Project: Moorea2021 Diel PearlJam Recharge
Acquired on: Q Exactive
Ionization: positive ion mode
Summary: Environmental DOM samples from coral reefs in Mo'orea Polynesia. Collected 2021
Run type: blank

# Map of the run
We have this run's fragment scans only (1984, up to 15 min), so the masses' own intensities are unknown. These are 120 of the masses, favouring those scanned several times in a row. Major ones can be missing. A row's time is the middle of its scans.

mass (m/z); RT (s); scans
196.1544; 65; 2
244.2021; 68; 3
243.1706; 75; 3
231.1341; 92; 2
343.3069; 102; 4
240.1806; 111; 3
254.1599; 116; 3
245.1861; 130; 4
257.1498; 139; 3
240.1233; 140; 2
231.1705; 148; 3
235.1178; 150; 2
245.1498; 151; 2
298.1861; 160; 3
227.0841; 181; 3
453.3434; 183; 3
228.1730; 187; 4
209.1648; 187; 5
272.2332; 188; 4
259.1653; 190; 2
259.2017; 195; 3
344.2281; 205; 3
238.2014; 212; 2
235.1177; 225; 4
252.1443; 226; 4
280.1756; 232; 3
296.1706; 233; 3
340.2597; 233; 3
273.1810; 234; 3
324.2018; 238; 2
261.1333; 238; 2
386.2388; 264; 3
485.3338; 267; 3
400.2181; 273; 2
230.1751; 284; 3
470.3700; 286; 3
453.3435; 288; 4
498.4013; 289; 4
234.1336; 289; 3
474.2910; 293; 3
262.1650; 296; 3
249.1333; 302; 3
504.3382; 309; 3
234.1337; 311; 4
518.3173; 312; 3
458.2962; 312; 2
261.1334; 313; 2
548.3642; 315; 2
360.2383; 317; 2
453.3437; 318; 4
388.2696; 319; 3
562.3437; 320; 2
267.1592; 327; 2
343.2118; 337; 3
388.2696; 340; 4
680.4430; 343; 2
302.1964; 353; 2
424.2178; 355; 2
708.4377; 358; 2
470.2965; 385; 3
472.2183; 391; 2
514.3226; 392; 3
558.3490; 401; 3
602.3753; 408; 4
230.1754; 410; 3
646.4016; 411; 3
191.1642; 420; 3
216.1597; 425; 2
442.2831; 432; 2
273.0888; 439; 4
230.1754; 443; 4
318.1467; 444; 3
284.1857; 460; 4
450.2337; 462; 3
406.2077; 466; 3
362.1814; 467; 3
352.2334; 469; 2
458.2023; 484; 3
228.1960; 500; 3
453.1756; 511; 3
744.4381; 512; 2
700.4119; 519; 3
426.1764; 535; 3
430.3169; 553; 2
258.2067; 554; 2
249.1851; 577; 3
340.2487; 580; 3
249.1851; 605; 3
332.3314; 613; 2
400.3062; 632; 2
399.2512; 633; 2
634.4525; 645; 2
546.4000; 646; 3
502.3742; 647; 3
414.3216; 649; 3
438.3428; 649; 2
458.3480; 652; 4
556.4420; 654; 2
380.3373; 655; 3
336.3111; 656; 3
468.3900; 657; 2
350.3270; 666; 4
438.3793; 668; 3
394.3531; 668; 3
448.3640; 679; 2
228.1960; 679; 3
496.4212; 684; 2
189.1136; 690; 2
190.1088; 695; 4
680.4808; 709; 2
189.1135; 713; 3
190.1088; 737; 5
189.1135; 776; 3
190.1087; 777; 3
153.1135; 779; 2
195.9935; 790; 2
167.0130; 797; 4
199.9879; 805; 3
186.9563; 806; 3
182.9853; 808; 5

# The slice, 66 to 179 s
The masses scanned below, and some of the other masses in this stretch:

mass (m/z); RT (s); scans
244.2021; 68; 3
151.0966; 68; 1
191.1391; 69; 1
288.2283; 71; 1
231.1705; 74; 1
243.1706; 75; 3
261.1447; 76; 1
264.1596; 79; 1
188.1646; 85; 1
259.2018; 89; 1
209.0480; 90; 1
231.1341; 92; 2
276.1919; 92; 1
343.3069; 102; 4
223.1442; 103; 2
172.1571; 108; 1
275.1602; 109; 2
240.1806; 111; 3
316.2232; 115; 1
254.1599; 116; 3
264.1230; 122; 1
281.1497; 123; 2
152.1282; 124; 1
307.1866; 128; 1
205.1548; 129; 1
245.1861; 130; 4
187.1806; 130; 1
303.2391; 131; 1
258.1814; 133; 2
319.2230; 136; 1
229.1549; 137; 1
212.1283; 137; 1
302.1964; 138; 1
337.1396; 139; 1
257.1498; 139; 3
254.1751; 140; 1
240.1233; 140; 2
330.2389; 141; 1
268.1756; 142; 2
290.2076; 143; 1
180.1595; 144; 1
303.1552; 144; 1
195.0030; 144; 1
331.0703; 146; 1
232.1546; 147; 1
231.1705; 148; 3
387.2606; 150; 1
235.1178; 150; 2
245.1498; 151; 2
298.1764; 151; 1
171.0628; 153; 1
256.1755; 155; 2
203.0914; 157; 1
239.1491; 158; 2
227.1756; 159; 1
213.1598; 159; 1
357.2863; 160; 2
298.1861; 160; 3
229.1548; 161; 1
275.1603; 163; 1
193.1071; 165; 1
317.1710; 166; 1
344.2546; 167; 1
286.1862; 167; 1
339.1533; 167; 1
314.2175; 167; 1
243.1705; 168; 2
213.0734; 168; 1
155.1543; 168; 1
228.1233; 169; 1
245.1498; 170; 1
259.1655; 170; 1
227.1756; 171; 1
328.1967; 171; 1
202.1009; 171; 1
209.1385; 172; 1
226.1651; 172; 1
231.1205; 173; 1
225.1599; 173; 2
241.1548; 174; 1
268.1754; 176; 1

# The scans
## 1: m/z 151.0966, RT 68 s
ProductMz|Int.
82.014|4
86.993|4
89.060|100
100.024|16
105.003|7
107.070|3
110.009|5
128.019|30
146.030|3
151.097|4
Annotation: [M+H]+ of C6H14O4, probably Triethylene glycol, OCCOCCOCCO. Class: Organooxygen compounds.
Possible structures for C6H14O4 [M+H]+ (probability): Triethylene glycol, OCCOCCOCCO 80%; none of these 20%
Peak assignments: 89.060: C4H9O2+; 151.097: C6H15O4+ precursor

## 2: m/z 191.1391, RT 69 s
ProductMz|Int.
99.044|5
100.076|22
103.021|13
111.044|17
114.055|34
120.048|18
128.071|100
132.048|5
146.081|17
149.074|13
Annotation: Ion formula C8H19N2O3+; adduct and structure open.
Peak assignments: 99.044: C5H7O2+; 100.076: C5H10NO+; 114.055: C5H8NO2+; 128.071: C6H10NO2+; 146.081: C6H12NO3+

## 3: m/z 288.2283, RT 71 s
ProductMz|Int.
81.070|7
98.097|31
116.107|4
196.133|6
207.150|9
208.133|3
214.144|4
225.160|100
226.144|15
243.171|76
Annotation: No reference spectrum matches. Tentative formulas, best first: C14H30N3O3+ 0.79. If right, neutral C14H29N3O3, [M+H]+. Assuming C14H30N3O3+: peaks explained: 243.171 C12H23N2O3+, 225.160 C12H21N2O2+, 207.150 C12H19N2O+, 196.133 C11H18NO2+, 98.097 C6H12N+, 81.070 C6H9+. Losses from the precursor: C2H7N to 243.171.

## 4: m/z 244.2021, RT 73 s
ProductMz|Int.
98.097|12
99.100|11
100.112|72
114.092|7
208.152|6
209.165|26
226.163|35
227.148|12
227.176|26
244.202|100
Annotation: Ion C12H26N3O2+, likely [M+H]+ of C12H25N3O2; structure open.
Possible structures for C12H25N3O2 [M+H]+ (probability): N'-(6-aminohexyl)hexanediamide, NCCCCCCNC(=O)CCCCC(N)=O 52%; none of these 48%
Peak assignments: 98.097: C6H12N+; 100.112: C6H14N+; 114.092: C6H12NO+; 209.165: C12H21N2O+; 227.176: C12H23N2O2+; 244.202: C12H26N3O2+ precursor

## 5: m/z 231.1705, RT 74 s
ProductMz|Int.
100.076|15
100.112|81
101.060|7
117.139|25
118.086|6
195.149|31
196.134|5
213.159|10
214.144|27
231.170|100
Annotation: [M+H]+ of C11H22N2O3, probably 5-(6-aminohexylamino)-5-oxopentanoic acid, NCCCCCCNC(=O)CCCC(=O)O. Class: Fatty Acyls.
Possible structures for C11H22N2O3 [M+H]+ (probability): 5-(6-aminohexylamino)-5-oxopentanoic acid, NCCCCCCNC(=O)CCCC(=O)O 71%; none of these 29%
Peak assignments: 100.076: C5H10NO+; 100.112: C6H14N+; 101.060: C5H9O2+; 117.139: C6H17N2+; 118.086: C5H12NO2+; 195.149: C11H19N2O+; 196.134: C11H18NO2+; 213.159: C11H21N2O2+; 214.144: C11H20NO3+; 231.170: C11H23N2O3+ precursor

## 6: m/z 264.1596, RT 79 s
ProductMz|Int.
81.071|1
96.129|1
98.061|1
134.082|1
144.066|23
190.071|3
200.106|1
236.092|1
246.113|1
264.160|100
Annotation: Ion formula C15H22NO3+; adduct and structure open.
Peak assignments: 98.061: C5H8NO+; 134.082: C5H12NO3+; 144.066: C6H10NO3+; 264.160: C15H22NO3+ precursor

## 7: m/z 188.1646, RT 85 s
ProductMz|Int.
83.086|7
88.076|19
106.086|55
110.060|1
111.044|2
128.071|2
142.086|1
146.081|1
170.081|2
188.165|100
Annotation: [M+H]+ of C10H21NO2; best candidate, uncertain: Cyclohexyldiethanolamine, OCCN(CCO)C1CCCCC1. Class: Organonitrogen compounds.
Possible structures for C10H21NO2 [M+H]+ (probability): Cyclohexyldiethanolamine, OCCN(CCO)C1CCCCC1 68%; none of these 32%
Peak assignments: 83.086: C6H11+; 88.076: C4H10NO+; 106.086: C4H12NO2+; 188.165: C10H22NO2+ precursor

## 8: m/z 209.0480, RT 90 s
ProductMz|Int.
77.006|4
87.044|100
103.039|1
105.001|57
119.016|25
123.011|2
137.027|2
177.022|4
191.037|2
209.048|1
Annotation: Ion formula C7H13O5S+; adduct and structure open.
Peak assignments: 77.006: C2H5OS+; 87.044: C4H7O2+; 105.001: C3H5O2S+; 119.016: C4H7O2S+; 177.022: C6H9O4S+; 209.048: C7H13O5S+ precursor

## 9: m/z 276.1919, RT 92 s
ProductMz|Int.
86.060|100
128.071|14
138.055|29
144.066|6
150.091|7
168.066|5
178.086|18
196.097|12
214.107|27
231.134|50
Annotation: Ion formula C12H26N3O4+; adduct and structure open.
Peak assignments: 86.060: C4H8NO+; 128.071: C6H10NO2+; 138.055: C7H8NO2+; 144.066: C6H10NO3+; 150.091: C9H12NO+; 231.134: C10H19N2O4+

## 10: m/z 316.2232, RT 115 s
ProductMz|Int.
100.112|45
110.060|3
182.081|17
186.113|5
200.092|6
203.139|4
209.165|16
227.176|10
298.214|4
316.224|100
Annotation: Best ion formula, uncertain: C15H30N3O4+.
Peak assignments: 100.112: C6H14N+; 110.060: C6H8NO+; 186.113: C9H16NO3+; 200.092: C9H14NO4+; 203.139: C9H19N2O3+; 209.165: C12H21N2O+; 227.176: C12H23N2O2+; 298.214: C15H28N3O3+; 316.224: C15H30N3O4+ precursor

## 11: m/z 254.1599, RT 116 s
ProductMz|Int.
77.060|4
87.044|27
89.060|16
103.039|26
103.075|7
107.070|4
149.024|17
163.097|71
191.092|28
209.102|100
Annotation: Ion formula C10H24NO6+; adduct and structure open.
Peak assignments: 77.060: C3H9O2+; 87.044: C4H7O2+; 89.060: C4H9O2+; 103.039: C4H7O3+; 103.075: C5H11O2+; 107.070: C4H11O3+; 163.097: C7H15O4+; 191.092: C8H15O5+; 209.102: C8H17O6+

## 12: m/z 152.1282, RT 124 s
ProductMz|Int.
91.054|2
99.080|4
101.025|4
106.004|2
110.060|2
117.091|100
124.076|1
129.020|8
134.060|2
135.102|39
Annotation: Ion C6H18NO3+, likely [M+NH4]+ of C6H14O3; structure open.
Possible structures for C6H14O3 [M+NH4]+ (probability): Trimethylolpropane, CCC(CO)(CO)CO 25%; 1,1'-oxydi-2-propanol, CC(O)COCC(C)O 13%; 3-(3-hydroxypropoxy)propan-1-ol, OCCCOCCCO 3%; none of these 59%
Peak assignments: 117.091: C6H13O2+; 135.102: C6H15O3+

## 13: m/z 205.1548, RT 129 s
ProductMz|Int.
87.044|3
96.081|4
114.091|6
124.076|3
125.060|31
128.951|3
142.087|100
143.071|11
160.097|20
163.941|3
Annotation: Ion formula C9H21N2O3+; adduct and structure open.
Peak assignments: 96.081: C6H10N+; 114.091: C6H12NO+; 142.087: C7H12NO2+; 160.097: C7H14NO3+

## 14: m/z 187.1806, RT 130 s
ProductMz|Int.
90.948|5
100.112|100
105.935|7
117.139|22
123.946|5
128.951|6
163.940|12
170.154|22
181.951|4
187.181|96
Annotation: Ion C10H23N2O+, likely [M+H]+ of C10H22N2O; structure open.
Possible structures for C10H22N2O [M+H]+ (probability): N-(6-aminohexyl)butanamide, CCCC(=O)NCCCCCCN (in silico) 17%; none of these 83%
Peak assignments: 100.112: C6H14N+; 117.139: C6H17N2+; 170.154: C10H20NO+; 187.181: C10H23N2O+ precursor

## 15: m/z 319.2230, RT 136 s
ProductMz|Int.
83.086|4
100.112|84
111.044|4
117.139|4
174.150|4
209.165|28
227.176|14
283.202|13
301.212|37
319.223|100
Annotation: Ion C15H31N2O5+, likely [M+H]+ of C15H30N2O5; structure open. Class: Fatty Acyls.
Possible structures for C15H30N2O5 [M+H]+ (probability): NCCCCCCNC(=O)CCCCC(=O)OCC(O)CO (in silico) 13%; none of these 87%
Peak assignments: 83.086: C6H11+; 100.112: C6H14N+; 111.044: C6H7O2+; 117.139: C6H17N2+; 174.150: C9H20NO2+; 209.165: C12H21N2O+; 227.176: C12H23N2O2+; 283.202: C15H27N2O3+; 301.212: C15H29N2O4+; 319.223: C15H31N2O5+ precursor

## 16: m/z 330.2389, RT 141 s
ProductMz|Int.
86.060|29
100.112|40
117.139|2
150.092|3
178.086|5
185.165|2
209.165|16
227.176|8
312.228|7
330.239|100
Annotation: Ion formula C16H32N3O4+; adduct and structure open.
Peak assignments: 86.060: C4H8NO+; 100.112: C6H14N+; 117.139: C6H17N2+; 150.092: C9H12NO+; 178.086: C10H12NO2+; 185.165: C10H21N2O+; 209.165: C12H21N2O+; 227.176: C12H23N2O2+; 312.228: C16H30N3O3+; 330.239: C16H32N3O4+ precursor

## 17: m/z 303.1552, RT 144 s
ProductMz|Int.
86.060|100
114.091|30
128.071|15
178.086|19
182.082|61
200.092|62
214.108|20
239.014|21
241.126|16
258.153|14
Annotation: Ion C13H23N2O6+, likely [M+H]+ of C13H22N2O6; structure open. Class: Carboxylic acids and derivatives.
Possible structures for C13H22N2O6 [M+H]+ (probability): CC(NC(=O)CCCCC(=O)NCCCC(=O)O)C(=O)O (in silico) 16%; none of these 84%
Peak assignments: 86.060: C4H8NO+; 114.091: C6H12NO+; 128.071: C6H10NO2+; 178.086: C10H12NO2+; 182.082: C9H12NO3+; 200.092: C9H14NO4+; 214.108: C10H16NO4+

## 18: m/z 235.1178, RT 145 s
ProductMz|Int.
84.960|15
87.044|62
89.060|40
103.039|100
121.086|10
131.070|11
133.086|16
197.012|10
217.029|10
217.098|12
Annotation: Ion formula C10H19O6+; adduct and structure open.
Possible structures (probability): O=C1COCCOCCOCCOCCO1 as [M+H]+ (in silico) 12%; O=C(CO)OCCOCCOCCOCCO as [M+H-H2O]+ 5%; none of these 83%
Peak assignments: 87.044: C4H7O2+; 89.060: C4H9O2+; 103.039: C4H7O3+; 121.086: C5H13O3+; 131.070: C6H11O3+; 133.086: C6H13O3+

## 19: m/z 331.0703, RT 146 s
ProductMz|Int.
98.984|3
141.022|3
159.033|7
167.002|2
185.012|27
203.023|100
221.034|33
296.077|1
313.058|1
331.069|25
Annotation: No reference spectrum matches. Tentative formulas, best first: C10H21O8P2+ 0.72. If right, neutral C10H20O8P2, [M+H]+. Assuming C10H21O8P2+: fragment formulas: 221.034 C4H15O6P2+, 203.023 C4H13O5P2+, 185.012 C4H11O4P2+, 159.033 C3H13O3P2+. Losses from the precursor: C6H10O4 to 185.012.

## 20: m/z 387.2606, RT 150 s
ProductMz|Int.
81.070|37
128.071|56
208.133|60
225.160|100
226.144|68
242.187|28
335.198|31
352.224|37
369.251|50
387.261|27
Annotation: Ion C18H35N4O5+, likely [M+H]+ of C18H34N4O5; structure open.
Peak assignments: 81.070: C6H9+; 128.071: C6H10NO2+; 208.133: C12H18NO2+; 225.160: C12H21N2O2+; 226.144: C12H20NO3+; 242.187: C12H24N3O2+; 352.224: C18H30N3O4+; 369.251: C18H33N4O4+; 387.261: C18H35N4O5+ precursor

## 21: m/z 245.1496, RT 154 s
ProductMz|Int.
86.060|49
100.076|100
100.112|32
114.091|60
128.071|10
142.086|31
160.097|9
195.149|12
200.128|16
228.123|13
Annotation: Ion C11H21N2O4+, likely [M+H]+ of C11H20N2O4; structure open.
Peak assignments: 86.060: C4H8NO+; 100.076: C5H10NO+; 100.112: C6H14N+; 114.091: C6H12NO+; 128.071: C6H10NO2+; 142.086: C7H12NO2+; 160.097: C7H14NO3+; 200.128: C10H18NO3+; 228.123: C11H18NO4+

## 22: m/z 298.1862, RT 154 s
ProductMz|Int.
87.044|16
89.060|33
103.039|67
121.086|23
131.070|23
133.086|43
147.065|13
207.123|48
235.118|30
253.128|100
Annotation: Ion C12H28NO7+, likely [M+NH4]+ of C12H24O7; structure open. Class: Carboxylic acids and derivatives.
Possible structures for C12H24O7 [M+NH4]+ (probability): CCOC(=O)COCCOCCOCCOCCO 48%; none of these 52%
Peak assignments: 87.044: C4H7O2+; 89.060: C4H9O2+; 103.039: C4H7O3+; 121.086: C5H13O3+; 131.070: C6H11O3+; 133.086: C6H13O3+; 147.065: C6H11O4+; 207.123: C9H19O5+; 235.118: C10H19O6+; 253.128: C10H21O7+

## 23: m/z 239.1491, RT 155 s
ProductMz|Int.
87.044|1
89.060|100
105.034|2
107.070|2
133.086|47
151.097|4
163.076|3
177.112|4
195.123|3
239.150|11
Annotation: Ion formula C10H23O6+; adduct and structure open. May be an in-source fragment.
Peak assignments: 89.060: C4H9O2+; 133.086: C6H13O3+; 177.112: C8H17O4+; 239.150: C10H23O6+ precursor

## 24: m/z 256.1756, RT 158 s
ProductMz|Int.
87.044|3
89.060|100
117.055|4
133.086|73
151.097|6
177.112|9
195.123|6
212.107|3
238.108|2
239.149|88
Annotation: [M+NH4]+ of C10H22O6: pentaethylene glycol, OCCOCCOCCOCCOCCO. Class: Organooxygen compounds.
Possible structures for C10H22O6 [M+NH4]+ (probability): pentaethylene glycol, OCCOCCOCCOCCOCCO 91%; none of these 9%
Peak assignments: 89.060: C4H9O2+; 133.086: C6H13O3+; 151.097: C6H15O4+; 177.112: C8H17O4+; 195.123: C8H19O5+; 239.149: C10H23O6+

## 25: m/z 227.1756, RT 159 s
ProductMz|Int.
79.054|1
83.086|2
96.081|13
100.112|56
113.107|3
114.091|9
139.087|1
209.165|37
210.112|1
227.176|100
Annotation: Ion formula C12H23N2O2+; adduct and structure open.
Peak assignments: 96.081: C6H10N+; 100.112: C6H14N+; 113.107: C6H13N2+; 114.091: C6H12NO+; 209.165: C12H21N2O+; 227.176: C12H23N2O2+ precursor

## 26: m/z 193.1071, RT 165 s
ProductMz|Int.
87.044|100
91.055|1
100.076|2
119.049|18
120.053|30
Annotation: Ion C8H17O5+, likely [M+H]+ of C8H16O5; structure open.
Possible structures for C8H16O5 [M+H]+ (probability): 2-[2-(2-hydroxyethoxy)ethoxy]ethyl acetate, CC(=O)OCCOCCOCCO 29%; none of these 71%
Peak assignments: 87.044: C4H7O2+

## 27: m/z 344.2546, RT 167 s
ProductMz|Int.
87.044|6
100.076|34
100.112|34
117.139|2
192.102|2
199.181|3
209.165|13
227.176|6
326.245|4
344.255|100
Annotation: Ion C17H34N3O4+, likely [M+H]+ of C17H33N3O4; structure open.
Possible structures for C17H33N3O4 [M+H]+ (probability): NCCCCCCNC(=O)CCCCC(=O)NCCCCC(=O)O (in silico) 17%; none of these 83%
Peak assignments: 87.044: C4H7O2+; 100.076: C5H10NO+; 100.112: C6H14N+; 117.139: C6H17N2+; 199.181: C11H23N2O+; 209.165: C12H21N2O+; 227.176: C12H23N2O2+; 326.245: C17H32N3O3+; 344.255: C17H34N3O4+ precursor

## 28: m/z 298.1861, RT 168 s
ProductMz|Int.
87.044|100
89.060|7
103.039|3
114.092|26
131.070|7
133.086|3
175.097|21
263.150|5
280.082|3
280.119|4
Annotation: Ion formula C12H28NO7+; adduct and structure open.
Peak assignments: 87.044: C4H7O2+; 89.060: C4H9O2+; 131.070: C6H11O3+; 263.150: C12H23O6+

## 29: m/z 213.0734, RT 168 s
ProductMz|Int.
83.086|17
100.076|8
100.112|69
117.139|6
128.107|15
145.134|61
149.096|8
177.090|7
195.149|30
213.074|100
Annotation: Best ion formula, uncertain: C8H14NaO5+. This spectrum alone may not be enough to confirm it.

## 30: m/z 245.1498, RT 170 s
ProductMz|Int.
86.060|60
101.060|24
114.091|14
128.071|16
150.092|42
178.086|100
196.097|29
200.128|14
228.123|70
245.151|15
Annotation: Ion formula C11H21N2O4+; adduct and structure open.
Peak assignments: 86.060: C4H8NO+; 101.060: C5H9O2+; 114.091: C6H12NO+; 128.071: C6H10NO2+; 150.092: C9H12NO+; 178.086: C10H12NO2+; 196.097: C10H14NO3+; 200.128: C10H18NO3+; 228.123: C11H18NO4+; 245.151: C11H21N2O4+ precursor

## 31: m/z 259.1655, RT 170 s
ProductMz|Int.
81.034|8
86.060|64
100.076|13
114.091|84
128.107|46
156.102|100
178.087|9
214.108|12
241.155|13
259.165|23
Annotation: Ion formula C12H23N2O4+; adduct and structure open.
Peak assignments: 81.034: C5H5O+; 86.060: C4H8NO+; 100.076: C5H10NO+; 114.091: C6H12NO+; 128.107: C7H14NO+; 156.102: C8H14NO2+; 178.087: C10H12NO2+; 214.108: C10H16NO4+; 241.155: C12H21N2O3+; 259.165: C12H23N2O4+ precursor

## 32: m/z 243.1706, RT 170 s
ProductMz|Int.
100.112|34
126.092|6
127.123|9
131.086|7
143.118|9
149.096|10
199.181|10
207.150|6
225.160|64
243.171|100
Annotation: Ion C12H23N2O3+, likely [M+H]+ of C12H22N2O3; structure open.
Peak assignments: 100.112: C6H14N+; 126.092: C7H12NO+; 127.123: C7H15N2+; 131.086: C10H11+; 143.118: C7H15N2O+; 149.096: C10H13O+; 199.181: C11H23N2O+; 207.150: C12H19N2O+; 225.160: C12H21N2O2+; 243.171: C12H23N2O3+ precursor

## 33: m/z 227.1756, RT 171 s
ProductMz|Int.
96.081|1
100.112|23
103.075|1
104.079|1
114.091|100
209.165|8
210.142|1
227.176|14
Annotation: Ion formula C12H23N2O2+; adduct and structure open.
Peak assignments: 100.112: C6H14N+; 114.091: C6H12NO+; 209.165: C12H21N2O+; 227.176: C12H23N2O2+ precursor

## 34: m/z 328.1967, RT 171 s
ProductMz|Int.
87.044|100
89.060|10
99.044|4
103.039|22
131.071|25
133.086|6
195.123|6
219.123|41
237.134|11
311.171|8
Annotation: Ion C13H30NO8+, likely [M+NH4]+ of C13H26O8; structure open.
Peak assignments: 87.044: C4H7O2+; 89.060: C4H9O2+; 99.044: C5H7O2+; 103.039: C4H7O3+; 131.071: C6H11O3+; 133.086: C6H13O3+; 195.123: C8H19O5+; 219.123: C10H19O5+; 237.134: C10H21O6+; 311.171: C13H27O8+

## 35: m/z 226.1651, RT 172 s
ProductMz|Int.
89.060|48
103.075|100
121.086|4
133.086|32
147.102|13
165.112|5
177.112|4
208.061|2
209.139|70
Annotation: [M+NH4]+ of C9H20O5, probably COCCOCCOCCOCCO. Class: Organooxygen compounds.
Possible structures for C9H20O5 [M+NH4]+ (probability): COCCOCCOCCOCCO 81%; none of these 19%
Peak assignments: 89.060: C4H9O2+; 103.075: C5H11O2+; 133.086: C6H13O3+; 147.102: C7H15O3+; 165.112: C7H17O4+; 209.139: C9H21O5+

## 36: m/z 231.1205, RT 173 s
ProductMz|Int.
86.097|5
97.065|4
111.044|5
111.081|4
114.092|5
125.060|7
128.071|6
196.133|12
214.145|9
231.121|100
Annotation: Appears at about the same time as scan 35, and together they fit one molecule, C9H20O5, as [M+NH4]+ there and [M+Na]+ here. Going by this scan only: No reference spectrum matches. No formula scored well. Small ions: 114.092 C6H12NO+, 86.097 C5H12N+. Commonly read as 86.097 (leucine or isoleucine immonium), though other structures fit.

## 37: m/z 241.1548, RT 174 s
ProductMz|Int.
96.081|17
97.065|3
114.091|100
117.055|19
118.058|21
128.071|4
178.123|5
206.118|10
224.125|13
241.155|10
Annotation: Best ion formula, uncertain: C12H21N2O3+.
Peak assignments: 96.081: C6H10N+; 114.091: C6H12NO+; 117.055: C5H9O3+; 178.123: C11H16NO+; 206.118: C12H16NO2+; 241.155: C12H21N2O3+ precursor

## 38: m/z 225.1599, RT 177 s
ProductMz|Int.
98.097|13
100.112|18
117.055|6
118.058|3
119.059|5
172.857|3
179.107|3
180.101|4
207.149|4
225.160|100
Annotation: Ion formula C12H21N2O2+; adduct and structure open.
Peak assignments: 98.097: C6H12N+; 100.112: C6H14N+; 179.107: C11H15O2+; 207.149: C12H19N2O+; 225.160: C12H21N2O2+ precursor

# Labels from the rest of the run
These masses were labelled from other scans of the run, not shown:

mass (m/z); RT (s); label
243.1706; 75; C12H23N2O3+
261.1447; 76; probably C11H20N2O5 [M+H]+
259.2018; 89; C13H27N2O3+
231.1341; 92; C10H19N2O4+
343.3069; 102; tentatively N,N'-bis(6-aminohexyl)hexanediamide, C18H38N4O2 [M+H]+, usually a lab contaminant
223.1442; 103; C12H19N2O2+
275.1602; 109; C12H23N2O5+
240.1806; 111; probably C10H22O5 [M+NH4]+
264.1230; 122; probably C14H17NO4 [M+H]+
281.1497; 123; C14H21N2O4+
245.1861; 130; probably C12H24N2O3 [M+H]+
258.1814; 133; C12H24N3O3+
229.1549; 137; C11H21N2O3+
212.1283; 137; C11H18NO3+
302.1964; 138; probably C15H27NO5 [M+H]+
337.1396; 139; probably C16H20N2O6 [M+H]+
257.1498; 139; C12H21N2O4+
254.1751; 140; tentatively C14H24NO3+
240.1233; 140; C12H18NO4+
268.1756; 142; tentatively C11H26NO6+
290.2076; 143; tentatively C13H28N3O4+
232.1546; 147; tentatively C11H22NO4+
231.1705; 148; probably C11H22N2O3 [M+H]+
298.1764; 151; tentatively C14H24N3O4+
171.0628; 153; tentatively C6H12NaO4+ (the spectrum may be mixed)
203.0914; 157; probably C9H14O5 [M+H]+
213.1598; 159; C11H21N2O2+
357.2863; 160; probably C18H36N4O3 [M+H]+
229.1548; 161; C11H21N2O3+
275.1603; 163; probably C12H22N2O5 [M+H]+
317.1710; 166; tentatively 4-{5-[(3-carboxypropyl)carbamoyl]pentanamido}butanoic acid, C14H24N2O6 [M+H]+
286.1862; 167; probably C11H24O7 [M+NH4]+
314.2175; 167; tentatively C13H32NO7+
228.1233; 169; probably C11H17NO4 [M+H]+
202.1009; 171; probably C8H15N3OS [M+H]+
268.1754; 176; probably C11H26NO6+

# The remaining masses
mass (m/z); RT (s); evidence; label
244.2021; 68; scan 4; probably C12H25N3O2 [M+H]+
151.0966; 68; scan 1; likely Triethylene glycol, C6H14O4 [M+H]+, usually a lab contaminant
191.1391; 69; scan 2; C8H19N2O3+
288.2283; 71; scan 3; unlabelled
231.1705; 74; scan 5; likely 5-(6-aminohexylamino)-5-oxopentanoic acid, C11H22N2O3 [M+H]+
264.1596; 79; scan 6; C15H22NO3+
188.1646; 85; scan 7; tentatively Cyclohexyldiethanolamine, C10H21NO2 [M+H]+, usually a lab contaminant
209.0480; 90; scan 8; C7H13O5S+
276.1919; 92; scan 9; C12H26N3O4+
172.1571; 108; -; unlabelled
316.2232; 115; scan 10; tentatively C15H30N3O4+
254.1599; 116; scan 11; C10H24NO6+
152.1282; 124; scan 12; probably C6H14O3 [M+NH4]+
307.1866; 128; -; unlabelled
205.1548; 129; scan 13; C9H21N2O3+
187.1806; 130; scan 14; probably C10H22N2O [M+H]+
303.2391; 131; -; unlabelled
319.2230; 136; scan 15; probably C15H30N2O5 [M+H]+
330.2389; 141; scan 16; C16H32N3O4+
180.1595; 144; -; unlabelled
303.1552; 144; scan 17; probably C13H22N2O6 [M+H]+
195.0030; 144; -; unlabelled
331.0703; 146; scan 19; unlabelled
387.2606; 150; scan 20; probably C18H34N4O5 [M+H]+
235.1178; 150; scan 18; C10H19O6+
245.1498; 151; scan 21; probably C11H20N2O4 [M+H]+
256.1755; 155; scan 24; pentaethylene glycol, C10H22O6 [M+NH4]+, usually a lab contaminant
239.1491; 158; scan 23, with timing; probably [M+H]+ of the molecule that gives 256.1755 (pentaethylene glycol), usually a lab contaminant
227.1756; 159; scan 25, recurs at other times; C12H23N2O2+ (perhaps background, or a peak's tail)
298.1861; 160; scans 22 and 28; probably C12H24O7 [M+NH4]+
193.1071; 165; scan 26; probably C8H16O5 [M+H]+
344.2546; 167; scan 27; probably C17H33N3O4 [M+H]+
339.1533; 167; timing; probably [M+Na]+ of the molecule that gives 317.1710 (C14H24N2O6)
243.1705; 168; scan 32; probably C12H22N2O3 [M+H]+
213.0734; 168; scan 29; tentatively C8H14NaO5+
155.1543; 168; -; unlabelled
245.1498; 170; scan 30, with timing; probably [M+NH4]+ of the molecule that gives 228.1233 (C11H17NO4)
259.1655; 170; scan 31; C12H23N2O4+
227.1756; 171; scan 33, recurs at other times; C12H23N2O2+ (perhaps background, or a peak's tail)
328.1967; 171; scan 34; probably C13H26O8 [M+NH4]+
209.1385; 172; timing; probably [M+H]+ of the molecule that gives 226.1651 (likely COCCOCCOCCOCCO), usually a lab contaminant
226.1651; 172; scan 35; likely COCCOCCOCCOCCO, C9H20O5 [M+NH4]+, usually a lab contaminant
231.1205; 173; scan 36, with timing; probably [M+Na]+ of the molecule that gives 226.1651 (likely COCCOCCOCCOCCO), usually a lab contaminant
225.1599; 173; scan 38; C12H21N2O2+
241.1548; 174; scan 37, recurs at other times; tentatively C12H21N2O3+ (perhaps background, or a peak's tail)

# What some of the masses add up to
- At 155 s, 2 masses probably come from one molecule, pentaethylene glycol (C10H22O6), usually a lab contaminant: 256.1755 [M+NH4]+ and 239.1491 [M+H]+.
- At 166 s, 2 masses probably come from one molecule, tentatively 4-{5-[(3-carboxypropyl)carbamoyl]pentanamido}butanoic acid (C14H24N2O6): 317.1710 [M+H]+ and 339.1533 [M+Na]+.
- At 169 s, 2 masses probably come from one molecule, C11H17NO4: 228.1233 [M+H]+ and 245.1498 [M+NH4]+.
- At 172 s, 3 masses probably come from one molecule, likely COCCOCCOCCOCCO (C9H20O5), usually a lab contaminant: 226.1651 [M+NH4]+, 209.1385 [M+H]+ and 231.1205 [M+Na]+.